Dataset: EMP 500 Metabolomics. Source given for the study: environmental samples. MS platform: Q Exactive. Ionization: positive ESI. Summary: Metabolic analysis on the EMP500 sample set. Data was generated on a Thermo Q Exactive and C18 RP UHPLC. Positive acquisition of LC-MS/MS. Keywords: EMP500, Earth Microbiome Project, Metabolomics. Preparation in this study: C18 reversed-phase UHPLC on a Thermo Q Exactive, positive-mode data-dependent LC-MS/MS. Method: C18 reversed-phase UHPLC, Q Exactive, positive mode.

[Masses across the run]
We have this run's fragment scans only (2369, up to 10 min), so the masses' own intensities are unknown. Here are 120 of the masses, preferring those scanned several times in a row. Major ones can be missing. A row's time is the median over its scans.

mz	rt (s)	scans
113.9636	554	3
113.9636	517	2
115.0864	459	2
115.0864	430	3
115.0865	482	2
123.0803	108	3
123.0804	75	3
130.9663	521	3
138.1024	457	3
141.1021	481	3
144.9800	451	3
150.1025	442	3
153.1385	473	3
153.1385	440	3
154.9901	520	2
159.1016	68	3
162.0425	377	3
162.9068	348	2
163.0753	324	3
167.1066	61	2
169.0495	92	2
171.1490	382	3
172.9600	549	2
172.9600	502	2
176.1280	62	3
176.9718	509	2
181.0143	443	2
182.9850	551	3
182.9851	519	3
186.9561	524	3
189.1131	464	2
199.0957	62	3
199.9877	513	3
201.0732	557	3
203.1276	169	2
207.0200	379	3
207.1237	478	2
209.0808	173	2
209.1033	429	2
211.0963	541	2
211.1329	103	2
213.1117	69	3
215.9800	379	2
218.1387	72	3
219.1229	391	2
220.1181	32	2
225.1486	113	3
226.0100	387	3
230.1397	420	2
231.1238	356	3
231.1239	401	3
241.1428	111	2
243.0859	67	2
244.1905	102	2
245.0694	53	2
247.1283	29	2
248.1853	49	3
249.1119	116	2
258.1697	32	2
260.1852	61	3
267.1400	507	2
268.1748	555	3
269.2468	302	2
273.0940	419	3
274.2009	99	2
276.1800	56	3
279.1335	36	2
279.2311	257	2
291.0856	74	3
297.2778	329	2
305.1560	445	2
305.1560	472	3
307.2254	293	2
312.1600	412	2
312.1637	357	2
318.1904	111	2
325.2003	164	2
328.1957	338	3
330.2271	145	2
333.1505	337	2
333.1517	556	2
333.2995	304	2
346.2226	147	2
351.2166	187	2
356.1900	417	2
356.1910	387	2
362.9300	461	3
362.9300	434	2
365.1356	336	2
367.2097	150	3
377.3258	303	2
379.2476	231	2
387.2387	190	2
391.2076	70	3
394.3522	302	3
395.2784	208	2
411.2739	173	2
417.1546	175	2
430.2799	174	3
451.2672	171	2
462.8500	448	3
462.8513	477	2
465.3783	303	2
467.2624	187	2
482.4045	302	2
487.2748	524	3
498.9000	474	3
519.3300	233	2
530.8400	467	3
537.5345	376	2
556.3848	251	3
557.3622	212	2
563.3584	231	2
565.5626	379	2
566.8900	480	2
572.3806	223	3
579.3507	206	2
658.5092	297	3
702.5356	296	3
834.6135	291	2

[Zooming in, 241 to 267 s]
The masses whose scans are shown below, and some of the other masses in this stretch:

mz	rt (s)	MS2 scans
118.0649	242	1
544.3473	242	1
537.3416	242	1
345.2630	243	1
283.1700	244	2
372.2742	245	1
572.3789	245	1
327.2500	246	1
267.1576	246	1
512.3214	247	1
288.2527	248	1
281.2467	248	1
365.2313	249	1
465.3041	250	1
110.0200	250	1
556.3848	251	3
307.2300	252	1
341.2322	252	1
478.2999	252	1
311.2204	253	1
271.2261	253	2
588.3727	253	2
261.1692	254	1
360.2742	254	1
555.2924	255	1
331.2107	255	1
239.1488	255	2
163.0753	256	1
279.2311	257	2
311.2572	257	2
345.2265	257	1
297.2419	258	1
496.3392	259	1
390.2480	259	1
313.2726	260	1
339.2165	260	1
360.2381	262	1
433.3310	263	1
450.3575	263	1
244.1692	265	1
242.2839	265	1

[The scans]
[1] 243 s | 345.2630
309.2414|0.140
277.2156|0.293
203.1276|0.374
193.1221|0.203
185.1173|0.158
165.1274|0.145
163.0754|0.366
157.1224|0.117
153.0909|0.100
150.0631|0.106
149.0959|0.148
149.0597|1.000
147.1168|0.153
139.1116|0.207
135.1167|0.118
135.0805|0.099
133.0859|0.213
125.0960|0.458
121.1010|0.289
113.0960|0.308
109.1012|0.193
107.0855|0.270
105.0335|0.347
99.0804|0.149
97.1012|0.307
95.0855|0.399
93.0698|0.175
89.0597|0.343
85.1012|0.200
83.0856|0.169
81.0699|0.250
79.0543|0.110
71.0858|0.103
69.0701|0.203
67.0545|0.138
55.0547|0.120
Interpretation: A weak lead: FA 18:1;O3 methyl ester, C19H36O5, [M+H]+.
Peak assignments:
309.2414 C19H33O3+ loss of 2 H2O
277.2156 C18H29O2+
203.1276 C10H19O4+
185.1173 C10H17O3+
165.1274 C11H17O+
163.0754 C10H11O2+
157.1224 C9H17O2+
153.0909 C9H13O2+
149.0959 C10H13O+
149.0597 C9H9O2+
147.1168 C11H15+
139.1116 C9H15O+
135.1167 C10H15+
135.0805 C9H11O+
125.0960 C8H13O+
121.1010 C9H13+
113.0960 C7H13O+
109.1012 C8H13+
107.0855 C8H11+
105.0335 C7H5O+
99.0804 C6H11O+
97.1012 C7H13+
95.0855 C7H11+
93.0698 C7H9+
85.1012 C6H13+
83.0856 C6H11+
81.0699 C6H9+
79.0543 C6H7+
71.0858 C5H11+
69.0701 C5H9+
67.0545 C5H7+
55.0547 C4H7+

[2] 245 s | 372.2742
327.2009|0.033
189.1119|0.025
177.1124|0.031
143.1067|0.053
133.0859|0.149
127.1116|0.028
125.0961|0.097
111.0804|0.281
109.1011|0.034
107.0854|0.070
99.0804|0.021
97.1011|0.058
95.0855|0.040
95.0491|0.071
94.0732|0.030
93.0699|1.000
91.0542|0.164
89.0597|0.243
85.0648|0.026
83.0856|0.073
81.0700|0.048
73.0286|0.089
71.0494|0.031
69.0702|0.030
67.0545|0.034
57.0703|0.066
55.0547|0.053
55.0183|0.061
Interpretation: Ion C20H38NO5+, likely [M+NH4]+ of C20H34O5; structure open.
Peak assignments:
143.1067 C8H15O2+
125.0961 C8H13O+
111.0804 C7H11O+
107.0854 C8H11+
97.1011 C7H13+
95.0855 C7H11+
95.0491 C6H7O+
93.0699 C7H9+
91.0542 C7H7+
83.0856 C6H11+
81.0700 C6H9+
73.0286 C3H5O2+
57.0703 C4H9+
55.0547 C4H7+
55.0183 C3H3O+

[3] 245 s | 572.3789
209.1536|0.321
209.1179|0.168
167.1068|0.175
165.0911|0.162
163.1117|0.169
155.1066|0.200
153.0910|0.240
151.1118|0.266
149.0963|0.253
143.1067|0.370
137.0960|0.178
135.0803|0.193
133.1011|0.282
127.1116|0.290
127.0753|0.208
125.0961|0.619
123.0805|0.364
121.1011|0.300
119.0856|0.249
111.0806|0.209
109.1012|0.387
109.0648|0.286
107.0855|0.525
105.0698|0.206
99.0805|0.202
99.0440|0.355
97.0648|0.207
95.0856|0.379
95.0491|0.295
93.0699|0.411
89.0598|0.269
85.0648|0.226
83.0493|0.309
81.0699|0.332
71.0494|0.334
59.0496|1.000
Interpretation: Tentative formulas, best first: C30H54NO9+ 0.76. Under C30H54NO9+: fragments: 209.1536 C13H21O2+, 209.1179 C12H17O3+, 167.1068 C10H15O2+, 165.0911 C10H13O2+, 163.1117 C11H15O+, 155.1066 C9H15O2+, 153.0910 C9H13O2+, 151.1118 C10H15O+, 149.0963 C10H13O+, 143.1067 C8H15O2+, 137.0960 C9H13O+, 135.0803 C9H11O+, 133.1011 C10H13+, 127.1116 C8H15O+, 127.0753 C7H11O2+, 125.0961 C8H13O+, 123.0805 C8H11O+, 121.1011 C9H13+, 119.0856 C9H11+, 111.0806 C7H11O+, 109.1012 C8H13+, 109.0648 C7H9O+, 107.0855 C8H11+, 105.0698 C8H9+, 99.0805 C6H11O+, 99.0440 C5H7O2+, 97.0648 C6H9O+, 95.0856 C7H11+, 95.0491 C6H7O+, 93.0699 C7H9+, 89.0598 C4H9O2+, 85.0648 C5H9O+, 83.0493 C5H7O+, 81.0699 C6H9+, 71.0494 C4H7O+, 59.0496 C3H7O+. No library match.

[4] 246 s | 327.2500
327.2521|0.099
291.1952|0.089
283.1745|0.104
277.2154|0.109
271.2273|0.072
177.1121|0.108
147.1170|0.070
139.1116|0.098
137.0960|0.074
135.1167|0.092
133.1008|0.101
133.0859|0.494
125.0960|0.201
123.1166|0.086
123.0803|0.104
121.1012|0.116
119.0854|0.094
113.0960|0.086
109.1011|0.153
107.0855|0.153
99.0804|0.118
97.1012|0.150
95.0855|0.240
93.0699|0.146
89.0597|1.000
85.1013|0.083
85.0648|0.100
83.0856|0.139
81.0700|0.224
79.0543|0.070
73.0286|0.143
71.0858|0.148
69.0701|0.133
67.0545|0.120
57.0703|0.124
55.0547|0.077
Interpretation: Small ions: 133.0859 C6H13O3+, 123.1166 C9H15+, 121.1012 C9H13+, 119.0854 C9H11+, 113.0960 C7H13O+, 109.1011 C8H13+, 107.0855 C8H11+, 99.0804 C6H11O+, 97.1012 C7H13+, 95.0855 C7H11+, 93.0699 C7H9+, 89.0597 C4H9O2+, 85.1013 C6H13+, 85.0648 C5H9O+, 83.0856 C6H11+, 81.0700 C6H9+, 79.0543 C6H7+, 73.0286 C3H5O2+, 71.0858 C5H11+, 69.0701 C5H9+, 67.0545 C5H7+, 57.0703 C4H9+, 55.0547 C4H7+. No confident formula. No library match.

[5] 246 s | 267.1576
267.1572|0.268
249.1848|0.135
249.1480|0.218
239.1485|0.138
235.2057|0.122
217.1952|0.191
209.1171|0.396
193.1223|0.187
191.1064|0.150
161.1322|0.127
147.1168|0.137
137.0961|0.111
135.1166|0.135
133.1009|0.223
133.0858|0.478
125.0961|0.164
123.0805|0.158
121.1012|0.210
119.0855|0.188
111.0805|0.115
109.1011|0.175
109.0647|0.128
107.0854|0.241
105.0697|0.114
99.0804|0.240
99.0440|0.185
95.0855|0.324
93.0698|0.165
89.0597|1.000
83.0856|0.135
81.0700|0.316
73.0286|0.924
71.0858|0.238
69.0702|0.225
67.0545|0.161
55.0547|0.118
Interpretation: Tentative composition C15H23O4+.
Peak assignments:
267.1572 C15H23O4+ precursor
249.1480 C15H21O3+ loss of H2O
209.1171 C12H17O3+ loss of C3H6O
193.1223 C12H17O2+ loss of C3H6O2
191.1064 C12H15O2+ loss of C3H8O2
161.1322 C12H17+
147.1168 C11H15+
137.0961 C9H13O+
135.1166 C10H15+
133.1009 C10H13+
125.0961 C8H13O+
123.0805 C8H11O+
121.1012 C9H13+
119.0855 C9H11+
111.0805 C7H11O+
109.1011 C8H13+
109.0647 C7H9O+
107.0854 C8H11+
105.0697 C8H9+
99.0804 C6H11O+
99.0440 C5H7O2+
95.0855 C7H11+
93.0698 C7H9+
83.0856 C6H11+
81.0700 C6H9+
73.0286 C3H5O2+
71.0858 C5H11+
69.0702 C5H9+
67.0545 C5H7+
55.0547 C4H7+

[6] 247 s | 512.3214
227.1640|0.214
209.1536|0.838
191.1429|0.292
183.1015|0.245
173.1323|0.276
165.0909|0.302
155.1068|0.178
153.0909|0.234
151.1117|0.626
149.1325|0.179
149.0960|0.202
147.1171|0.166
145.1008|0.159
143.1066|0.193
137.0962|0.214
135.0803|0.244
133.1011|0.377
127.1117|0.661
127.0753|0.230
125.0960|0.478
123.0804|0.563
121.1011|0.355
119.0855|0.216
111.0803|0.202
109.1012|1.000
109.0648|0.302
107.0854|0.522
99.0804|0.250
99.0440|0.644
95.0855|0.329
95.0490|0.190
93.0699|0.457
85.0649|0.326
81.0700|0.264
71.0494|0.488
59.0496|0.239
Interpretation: Tentative composition C27H46NO8+. This ion alone may not settle the call.
Peak assignments:
227.1640 C13H23O3+
209.1536 C13H21O2+
191.1429 C13H19O+
183.1015 C10H15O3+
173.1323 C13H17+
165.0909 C10H13O2+
155.1068 C9H15O2+
153.0909 C9H13O2+
151.1117 C10H15O+
149.1325 C11H17+
149.0960 C10H13O+
147.1171 C11H15+
145.1008 C11H13+
143.1066 C8H15O2+
137.0962 C9H13O+
135.0803 C9H11O+
133.1011 C10H13+
127.1117 C8H15O+
127.0753 C7H11O2+
125.0960 C8H13O+
123.0804 C8H11O+
121.1011 C9H13+
119.0855 C9H11+
111.0803 C7H11O+
109.1012 C8H13+
109.0648 C7H9O+
107.0854 C8H11+
99.0804 C6H11O+
99.0440 C5H7O2+
95.0855 C7H11+
95.0490 C6H7O+
93.0699 C7H9+
85.0649 C5H9O+
81.0700 C6H9+
71.0494 C4H7O+
59.0496 C3H7O+

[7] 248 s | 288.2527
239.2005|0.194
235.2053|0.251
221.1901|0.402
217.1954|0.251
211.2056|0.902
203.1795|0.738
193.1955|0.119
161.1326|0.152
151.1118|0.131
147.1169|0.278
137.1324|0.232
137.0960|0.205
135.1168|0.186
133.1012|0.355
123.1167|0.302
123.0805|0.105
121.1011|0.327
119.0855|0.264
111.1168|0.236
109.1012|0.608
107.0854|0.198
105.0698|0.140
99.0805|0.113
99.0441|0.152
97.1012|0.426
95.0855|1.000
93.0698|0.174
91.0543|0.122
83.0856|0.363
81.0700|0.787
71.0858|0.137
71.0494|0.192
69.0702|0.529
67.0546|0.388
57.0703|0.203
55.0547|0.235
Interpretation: Ion C16H34NO3+, likely [M+NH4]+ of C16H30O3; structure open.
Peak assignments:
239.2005 C15H27O2+
235.2053 C16H27O+ loss of 2 H2O + NH3
221.1901 C15H25O+
217.1954 C16H25+
211.2056 C14H27O+ loss of C2H7NO2
203.1795 C15H23+
193.1955 C14H25+
151.1118 C10H15O+
147.1169 C11H15+
137.1324 C10H17+
137.0960 C9H13O+
135.1168 C10H15+
133.1012 C10H13+
123.1167 C9H15+
123.0805 C8H11O+
121.1011 C9H13+
119.0855 C9H11+
111.1168 C8H15+
109.1012 C8H13+
107.0854 C8H11+
105.0698 C8H9+
99.0805 C6H11O+
99.0441 C5H7O2+
97.1012 C7H13+
95.0855 C7H11+
93.0698 C7H9+
91.0543 C7H7+
83.0856 C6H11+
81.0700 C6H9+
71.0858 C5H11+
71.0494 C4H7O+
69.0702 C5H9+
67.0546 C5H7+
57.0703 C4H9+
55.0547 C4H7+

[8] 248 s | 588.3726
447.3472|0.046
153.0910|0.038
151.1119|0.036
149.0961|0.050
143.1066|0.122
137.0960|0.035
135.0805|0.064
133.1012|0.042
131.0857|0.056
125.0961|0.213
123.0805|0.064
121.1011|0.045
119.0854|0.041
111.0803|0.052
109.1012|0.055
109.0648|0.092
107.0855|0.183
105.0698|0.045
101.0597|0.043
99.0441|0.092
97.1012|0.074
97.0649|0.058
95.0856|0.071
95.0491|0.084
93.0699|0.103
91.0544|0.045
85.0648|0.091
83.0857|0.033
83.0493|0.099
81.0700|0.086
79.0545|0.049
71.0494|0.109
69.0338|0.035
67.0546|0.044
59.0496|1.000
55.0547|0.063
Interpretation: Ion C30H54NO10+, likely [M+NH4]+ of C30H50O10; structure open.
Peak assignments:
447.3472 C28H47O4+
149.0961 C10H13O+
143.1066 C8H15O2+
135.0805 C9H11O+
133.1012 C10H13+
131.0857 C10H11+
125.0961 C8H13O+
123.0805 C8H11O+
121.1011 C9H13+
119.0854 C9H11+
111.0803 C7H11O+
109.1012 C8H13+
109.0648 C7H9O+
107.0855 C8H11+
105.0698 C8H9+
101.0597 C5H9O2+
99.0441 C5H7O2+
97.1012 C7H13+
97.0649 C6H9O+
95.0856 C7H11+
95.0491 C6H7O+
93.0699 C7H9+
91.0544 C7H7+
85.0648 C5H9O+
83.0493 C5H7O+
81.0700 C6H9+
79.0545 C6H7+
71.0494 C4H7O+
67.0546 C5H7+
59.0496 C3H7O+
55.0547 C4H7+

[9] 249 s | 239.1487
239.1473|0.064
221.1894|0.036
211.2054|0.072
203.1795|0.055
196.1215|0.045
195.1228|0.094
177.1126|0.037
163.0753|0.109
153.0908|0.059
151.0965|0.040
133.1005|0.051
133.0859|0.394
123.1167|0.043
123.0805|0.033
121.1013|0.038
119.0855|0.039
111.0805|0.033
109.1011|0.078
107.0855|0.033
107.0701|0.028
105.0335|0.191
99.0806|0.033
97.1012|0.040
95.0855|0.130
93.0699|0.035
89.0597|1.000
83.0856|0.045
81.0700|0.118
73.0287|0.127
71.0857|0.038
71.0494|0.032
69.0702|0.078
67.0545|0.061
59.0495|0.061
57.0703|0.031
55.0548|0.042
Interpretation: [M+H]+ of C10H22O6; probably pentaethylene glycol, OCCOCCOCCOCCOCCO or a near isomer.
Chance of each structure for C10H22O6 [M+H]+:
38% pentaethylene glycol, OCCOCCOCCOCCOCCO
62% something else
Peak assignments:
239.1473 C10H23O6+ precursor
195.1228 C8H19O5+ loss of C2H4O
153.0908 C9H13O2+
151.0965 C6H15O4+ loss of C4H8O2
133.0859 C6H13O3+
123.1167 C9H15+
109.1011 C8H13+
105.0335 C7H5O+
97.1012 C7H13+
95.0855 C7H11+
89.0597 C4H9O2+
83.0856 C6H11+
81.0700 C6H9+
73.0287 C3H5O2+
69.0702 C5H9+
67.0545 C5H7+
59.0495 C3H7O+
55.0548 C4H7+

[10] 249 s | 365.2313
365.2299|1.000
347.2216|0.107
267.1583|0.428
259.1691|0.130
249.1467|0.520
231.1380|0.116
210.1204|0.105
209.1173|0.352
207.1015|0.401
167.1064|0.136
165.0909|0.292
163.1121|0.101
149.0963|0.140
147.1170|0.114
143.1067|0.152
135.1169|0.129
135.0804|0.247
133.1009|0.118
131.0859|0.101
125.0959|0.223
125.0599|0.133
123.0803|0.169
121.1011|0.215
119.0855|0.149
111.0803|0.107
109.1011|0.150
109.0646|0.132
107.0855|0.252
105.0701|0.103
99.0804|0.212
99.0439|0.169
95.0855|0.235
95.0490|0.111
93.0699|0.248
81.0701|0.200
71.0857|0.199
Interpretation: Neutral losses: H2O to 347.2216. Small ions: 163.1121 C11H15O+, 149.0963 C10H13O+, 147.1170 C11H15+, 143.1067 C8H15O2+, 135.1169 C10H15+, 135.0804 C9H11O+, 133.1009 C10H13+, 131.0859 C10H11+, 125.0599 C7H9O2+, 121.1011 C9H13+, 119.0855 C9H11+, 109.1011 C8H13+, 107.0855 C8H11+, 105.0701 C8H9+, 99.0804 C6H11O+, 95.0855 C7H11+, 93.0699 C7H9+, 81.0701 C6H9+, 71.0857 C5H11+. No confident formula. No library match.

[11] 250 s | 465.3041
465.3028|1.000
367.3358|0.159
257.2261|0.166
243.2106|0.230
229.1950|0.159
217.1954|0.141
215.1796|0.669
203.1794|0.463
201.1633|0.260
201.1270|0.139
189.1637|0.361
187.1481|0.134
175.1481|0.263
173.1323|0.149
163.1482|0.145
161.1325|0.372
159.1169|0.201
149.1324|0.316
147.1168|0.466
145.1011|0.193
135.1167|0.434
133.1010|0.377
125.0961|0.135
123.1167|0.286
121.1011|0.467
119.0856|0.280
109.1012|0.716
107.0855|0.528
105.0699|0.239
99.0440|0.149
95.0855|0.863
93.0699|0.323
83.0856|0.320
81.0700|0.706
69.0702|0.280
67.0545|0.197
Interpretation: Ion C27H45O4S+, likely [M+H-2H2O]+ of C27H48O6S; structure open. Class: Steroids and steroid derivatives.
Chance of each structure:
10% CC(CCCC(C)C1CCC2C3C(O)CC4CC(O)CCC4(C)C3CCC12C)COS(=O)(=O)O as [M+H-2H2O]+ (in silico)
7% CC(C)=CCCC(C)C1CCC2C3CC=C4CC(OS(=O)(=O)O)CCC4(C)C3CCC12C as [M+H]+
5% CC(C)C(CCC(C)C1CCC2C3C(O)CC4CC(O)CCC4(C)C3CCC12C)OS(=O)(=O)O as [M+H-2H2O]+
78% something else
Peak assignments:
465.3028 C27H45O4S+ precursor
367.3358 C27H43+ loss of H2O4S
257.2261 C19H29+
243.2106 C18H27+
229.1950 C17H25+
217.1954 C16H25+
215.1796 C16H23+
203.1794 C15H23+
201.1633 C15H21+
201.1270 C14H17O+
189.1637 C14H21+
187.1481 C14H19+
175.1481 C13H19+
173.1323 C13H17+
163.1482 C12H19+
161.1325 C12H17+
159.1169 C12H15+
149.1324 C11H17+
147.1168 C11H15+
145.1011 C11H13+
135.1167 C10H15+
133.1010 C10H13+
125.0961 C8H13O+
123.1167 C9H15+
121.1011 C9H13+
119.0856 C9H11+
109.1012 C8H13+
107.0855 C8H11+
105.0699 C8H9+
99.0440 C5H7O2+
95.0855 C7H11+
93.0699 C7H9+
83.0856 C6H11+
81.0700 C6H9+
69.0702 C5H9+
67.0545 C5H7+

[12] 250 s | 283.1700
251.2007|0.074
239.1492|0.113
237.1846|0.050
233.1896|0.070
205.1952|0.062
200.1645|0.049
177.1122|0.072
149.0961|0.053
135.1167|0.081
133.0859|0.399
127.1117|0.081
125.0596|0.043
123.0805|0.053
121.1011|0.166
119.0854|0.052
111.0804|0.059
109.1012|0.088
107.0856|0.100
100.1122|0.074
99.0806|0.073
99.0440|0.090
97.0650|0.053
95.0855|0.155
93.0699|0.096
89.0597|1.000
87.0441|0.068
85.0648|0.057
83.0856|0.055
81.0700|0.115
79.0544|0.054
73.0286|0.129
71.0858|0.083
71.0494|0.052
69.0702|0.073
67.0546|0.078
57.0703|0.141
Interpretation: Small ions: 149.0961 C10H13O+, 135.1167 C10H15+, 133.0859 C6H13O3+, 123.0805 C8H11O+, 121.1011 C9H13+, 119.0854 C9H11+, 111.0804 C7H11O+, 109.1012 C8H13+, 107.0856 C8H11+, 100.1122 C6H14N+, 99.0806 C6H11O+, 99.0440 C5H7O2+, 97.0650 C6H9O+, 95.0855 C7H11+, 93.0699 C7H9+, 89.0597 C4H9O2+, 87.0441 C4H7O2+, 85.0648 C5H9O+, 83.0856 C6H11+, 81.0700 C6H9+, 79.0544 C6H7+, 73.0286 C3H5O2+, 71.0858 C5H11+, 71.0494 C4H7O+, 69.0702 C5H9+, 67.0546 C5H7+, 57.0703 C4H9+. No confident formula. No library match.

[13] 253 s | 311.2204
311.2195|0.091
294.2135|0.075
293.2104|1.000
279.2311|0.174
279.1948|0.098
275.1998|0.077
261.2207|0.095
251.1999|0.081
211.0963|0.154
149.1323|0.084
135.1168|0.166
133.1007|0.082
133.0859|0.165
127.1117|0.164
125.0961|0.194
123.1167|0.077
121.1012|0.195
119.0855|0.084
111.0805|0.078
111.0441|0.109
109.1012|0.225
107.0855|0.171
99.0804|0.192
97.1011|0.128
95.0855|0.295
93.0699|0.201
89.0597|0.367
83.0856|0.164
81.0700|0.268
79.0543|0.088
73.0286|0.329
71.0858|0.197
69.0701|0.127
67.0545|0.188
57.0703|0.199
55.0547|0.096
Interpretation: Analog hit: 8-hydroxy-8-(3-octyloxiran-2-yl)octanoic acid | CCCCCCCCC1OC1C(O)CCCCCCC(=O)O | [M+H-H2O]+ | delta +13.9793 | +O -H2. Ion formula C18H31O4+. The scaffold is a hypothesis.
Peak assignments:
311.2195 C18H31O4+ precursor
293.2104 C18H29O3+ loss of H2O
275.1998 C18H27O2+ loss of 2 H2O
149.1323 C11H17+
135.1168 C10H15+
125.0961 C8H13O+
123.1167 C9H15+
121.1012 C9H13+
119.0855 C9H11+
111.0805 C7H11O+
111.0441 C6H7O2+
109.1012 C8H13+
107.0855 C8H11+
99.0804 C6H11O+
97.1011 C7H13+
95.0855 C7H11+
93.0699 C7H9+
83.0856 C6H11+
81.0700 C6H9+
79.0543 C6H7+
71.0858 C5H11+
69.0701 C5H9+
67.0545 C5H7+
57.0703 C4H9+
55.0547 C4H7+

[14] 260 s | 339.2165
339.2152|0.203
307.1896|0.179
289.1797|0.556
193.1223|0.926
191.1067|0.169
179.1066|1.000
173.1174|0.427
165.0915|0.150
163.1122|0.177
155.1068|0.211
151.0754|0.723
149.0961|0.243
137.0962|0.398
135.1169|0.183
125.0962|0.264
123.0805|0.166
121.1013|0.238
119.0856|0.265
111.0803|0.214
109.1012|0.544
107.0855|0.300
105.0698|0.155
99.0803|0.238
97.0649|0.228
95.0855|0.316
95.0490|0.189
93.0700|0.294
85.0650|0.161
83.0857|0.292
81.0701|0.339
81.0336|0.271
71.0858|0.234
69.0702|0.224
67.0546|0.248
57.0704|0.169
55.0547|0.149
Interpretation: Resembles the [M+H-H2O]+ spectrum of FA 18:3;O2 (m/z 293.2111); the precursor differs by +CH2O2. Ion formula C19H31O5+. Treat the relationship as a lead only.
Peak assignments:
339.2152 C19H31O5+ precursor
193.1223 C12H17O2+
191.1067 C12H15O2+
179.1066 C11H15O2+
165.0915 C10H13O2+
163.1122 C11H15O+
155.1068 C9H15O2+
151.0754 C9H11O2+
149.0961 C10H13O+
137.0962 C9H13O+
135.1169 C10H15+
125.0962 C8H13O+
123.0805 C8H11O+
121.1013 C9H13+
119.0856 C9H11+
111.0803 C7H11O+
109.1012 C8H13+
107.0855 C8H11+
105.0698 C8H9+
97.0649 C6H9O+
95.0855 C7H11+
95.0490 C6H7O+
93.0700 C7H9+
85.0650 C5H9O+
83.0857 C6H11+
81.0701 C6H9+
81.0336 C5H5O+
69.0702 C5H9+
67.0546 C5H7+
55.0547 C4H7+

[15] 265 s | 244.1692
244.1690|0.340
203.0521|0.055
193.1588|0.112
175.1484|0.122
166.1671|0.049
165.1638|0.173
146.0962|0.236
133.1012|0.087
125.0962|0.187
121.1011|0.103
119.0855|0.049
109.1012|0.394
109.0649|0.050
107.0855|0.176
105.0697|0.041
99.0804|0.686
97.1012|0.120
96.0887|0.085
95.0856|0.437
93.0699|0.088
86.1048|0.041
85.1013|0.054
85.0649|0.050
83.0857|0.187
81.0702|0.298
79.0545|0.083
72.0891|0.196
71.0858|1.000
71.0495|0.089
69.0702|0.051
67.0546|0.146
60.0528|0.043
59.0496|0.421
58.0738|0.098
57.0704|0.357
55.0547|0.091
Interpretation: Ion C16H22NO+, likely [M+H]+ of C16H21NO; structure open.
Peak assignments:
244.1690 C16H22NO+ precursor
175.1484 C13H19+ loss of C3H3NO
146.0962 C10H12N+ loss of C6H10O
133.1012 C10H13+
125.0962 C8H13O+
121.1011 C9H13+
119.0855 C9H11+
109.1012 C8H13+
109.0649 C7H9O+
107.0855 C8H11+
105.0697 C8H9+
99.0804 C6H11O+
97.1012 C7H13+
95.0856 C7H11+
93.0699 C7H9+
85.1013 C6H13+
85.0649 C5H9O+
83.0857 C6H11+
81.0702 C6H9+
79.0545 C6H7+
71.0858 C5H11+
71.0495 C4H7O+
69.0702 C5H9+
67.0546 C5H7+
59.0496 C3H7O+
57.0704 C4H9+
55.0547 C4H7+

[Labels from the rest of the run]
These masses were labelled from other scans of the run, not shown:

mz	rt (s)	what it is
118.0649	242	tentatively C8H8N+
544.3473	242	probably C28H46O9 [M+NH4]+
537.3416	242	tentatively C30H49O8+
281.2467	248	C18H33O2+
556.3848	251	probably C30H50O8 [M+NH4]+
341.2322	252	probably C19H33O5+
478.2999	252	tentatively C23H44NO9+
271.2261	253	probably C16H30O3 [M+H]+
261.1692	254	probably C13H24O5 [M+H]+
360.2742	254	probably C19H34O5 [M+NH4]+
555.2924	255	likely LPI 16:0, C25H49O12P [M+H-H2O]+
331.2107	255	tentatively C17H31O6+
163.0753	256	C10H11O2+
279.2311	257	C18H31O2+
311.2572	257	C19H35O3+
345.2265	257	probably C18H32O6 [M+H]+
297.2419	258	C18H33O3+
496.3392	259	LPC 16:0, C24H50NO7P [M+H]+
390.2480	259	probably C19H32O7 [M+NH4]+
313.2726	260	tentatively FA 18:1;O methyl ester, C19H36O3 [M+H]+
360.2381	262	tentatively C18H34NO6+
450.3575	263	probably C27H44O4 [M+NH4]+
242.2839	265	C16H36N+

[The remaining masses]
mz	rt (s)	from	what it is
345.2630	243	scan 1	tentatively FA 18:1;O3 methyl ester, C19H36O5 [M+H]+
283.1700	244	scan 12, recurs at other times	unknown (perhaps background, or a peak's tail)
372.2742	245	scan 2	probably C20H34O5 [M+NH4]+
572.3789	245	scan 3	unknown
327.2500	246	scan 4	unknown
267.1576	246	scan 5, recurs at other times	tentatively C15H23O4+ (perhaps background, or a peak's tail)
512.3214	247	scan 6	tentatively C27H46NO8+
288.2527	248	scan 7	probably C16H30O3 [M+NH4]+
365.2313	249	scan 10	unknown
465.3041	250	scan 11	probably C27H48O6S [M+H-2H2O]+
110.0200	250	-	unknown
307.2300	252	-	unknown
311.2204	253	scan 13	C18H31O4+
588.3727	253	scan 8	probably C30H50O10 [M+NH4]+
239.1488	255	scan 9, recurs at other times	likely pentaethylene glycol or an isomer, C10H22O6 [M+H]+, usually a lab contaminant (perhaps background, or a peak's tail)
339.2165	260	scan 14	C19H31O5+
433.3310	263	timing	probably [M+H]+ of the molecule that gives 450.3575 (C27H44O4)
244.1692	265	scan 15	probably C16H21NO [M+H]+

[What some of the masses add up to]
- At 263 s, 2 masses probably come from one molecule, C27H44O4: 450.3575 [M+NH4]+ and 433.3310 [M+H]+.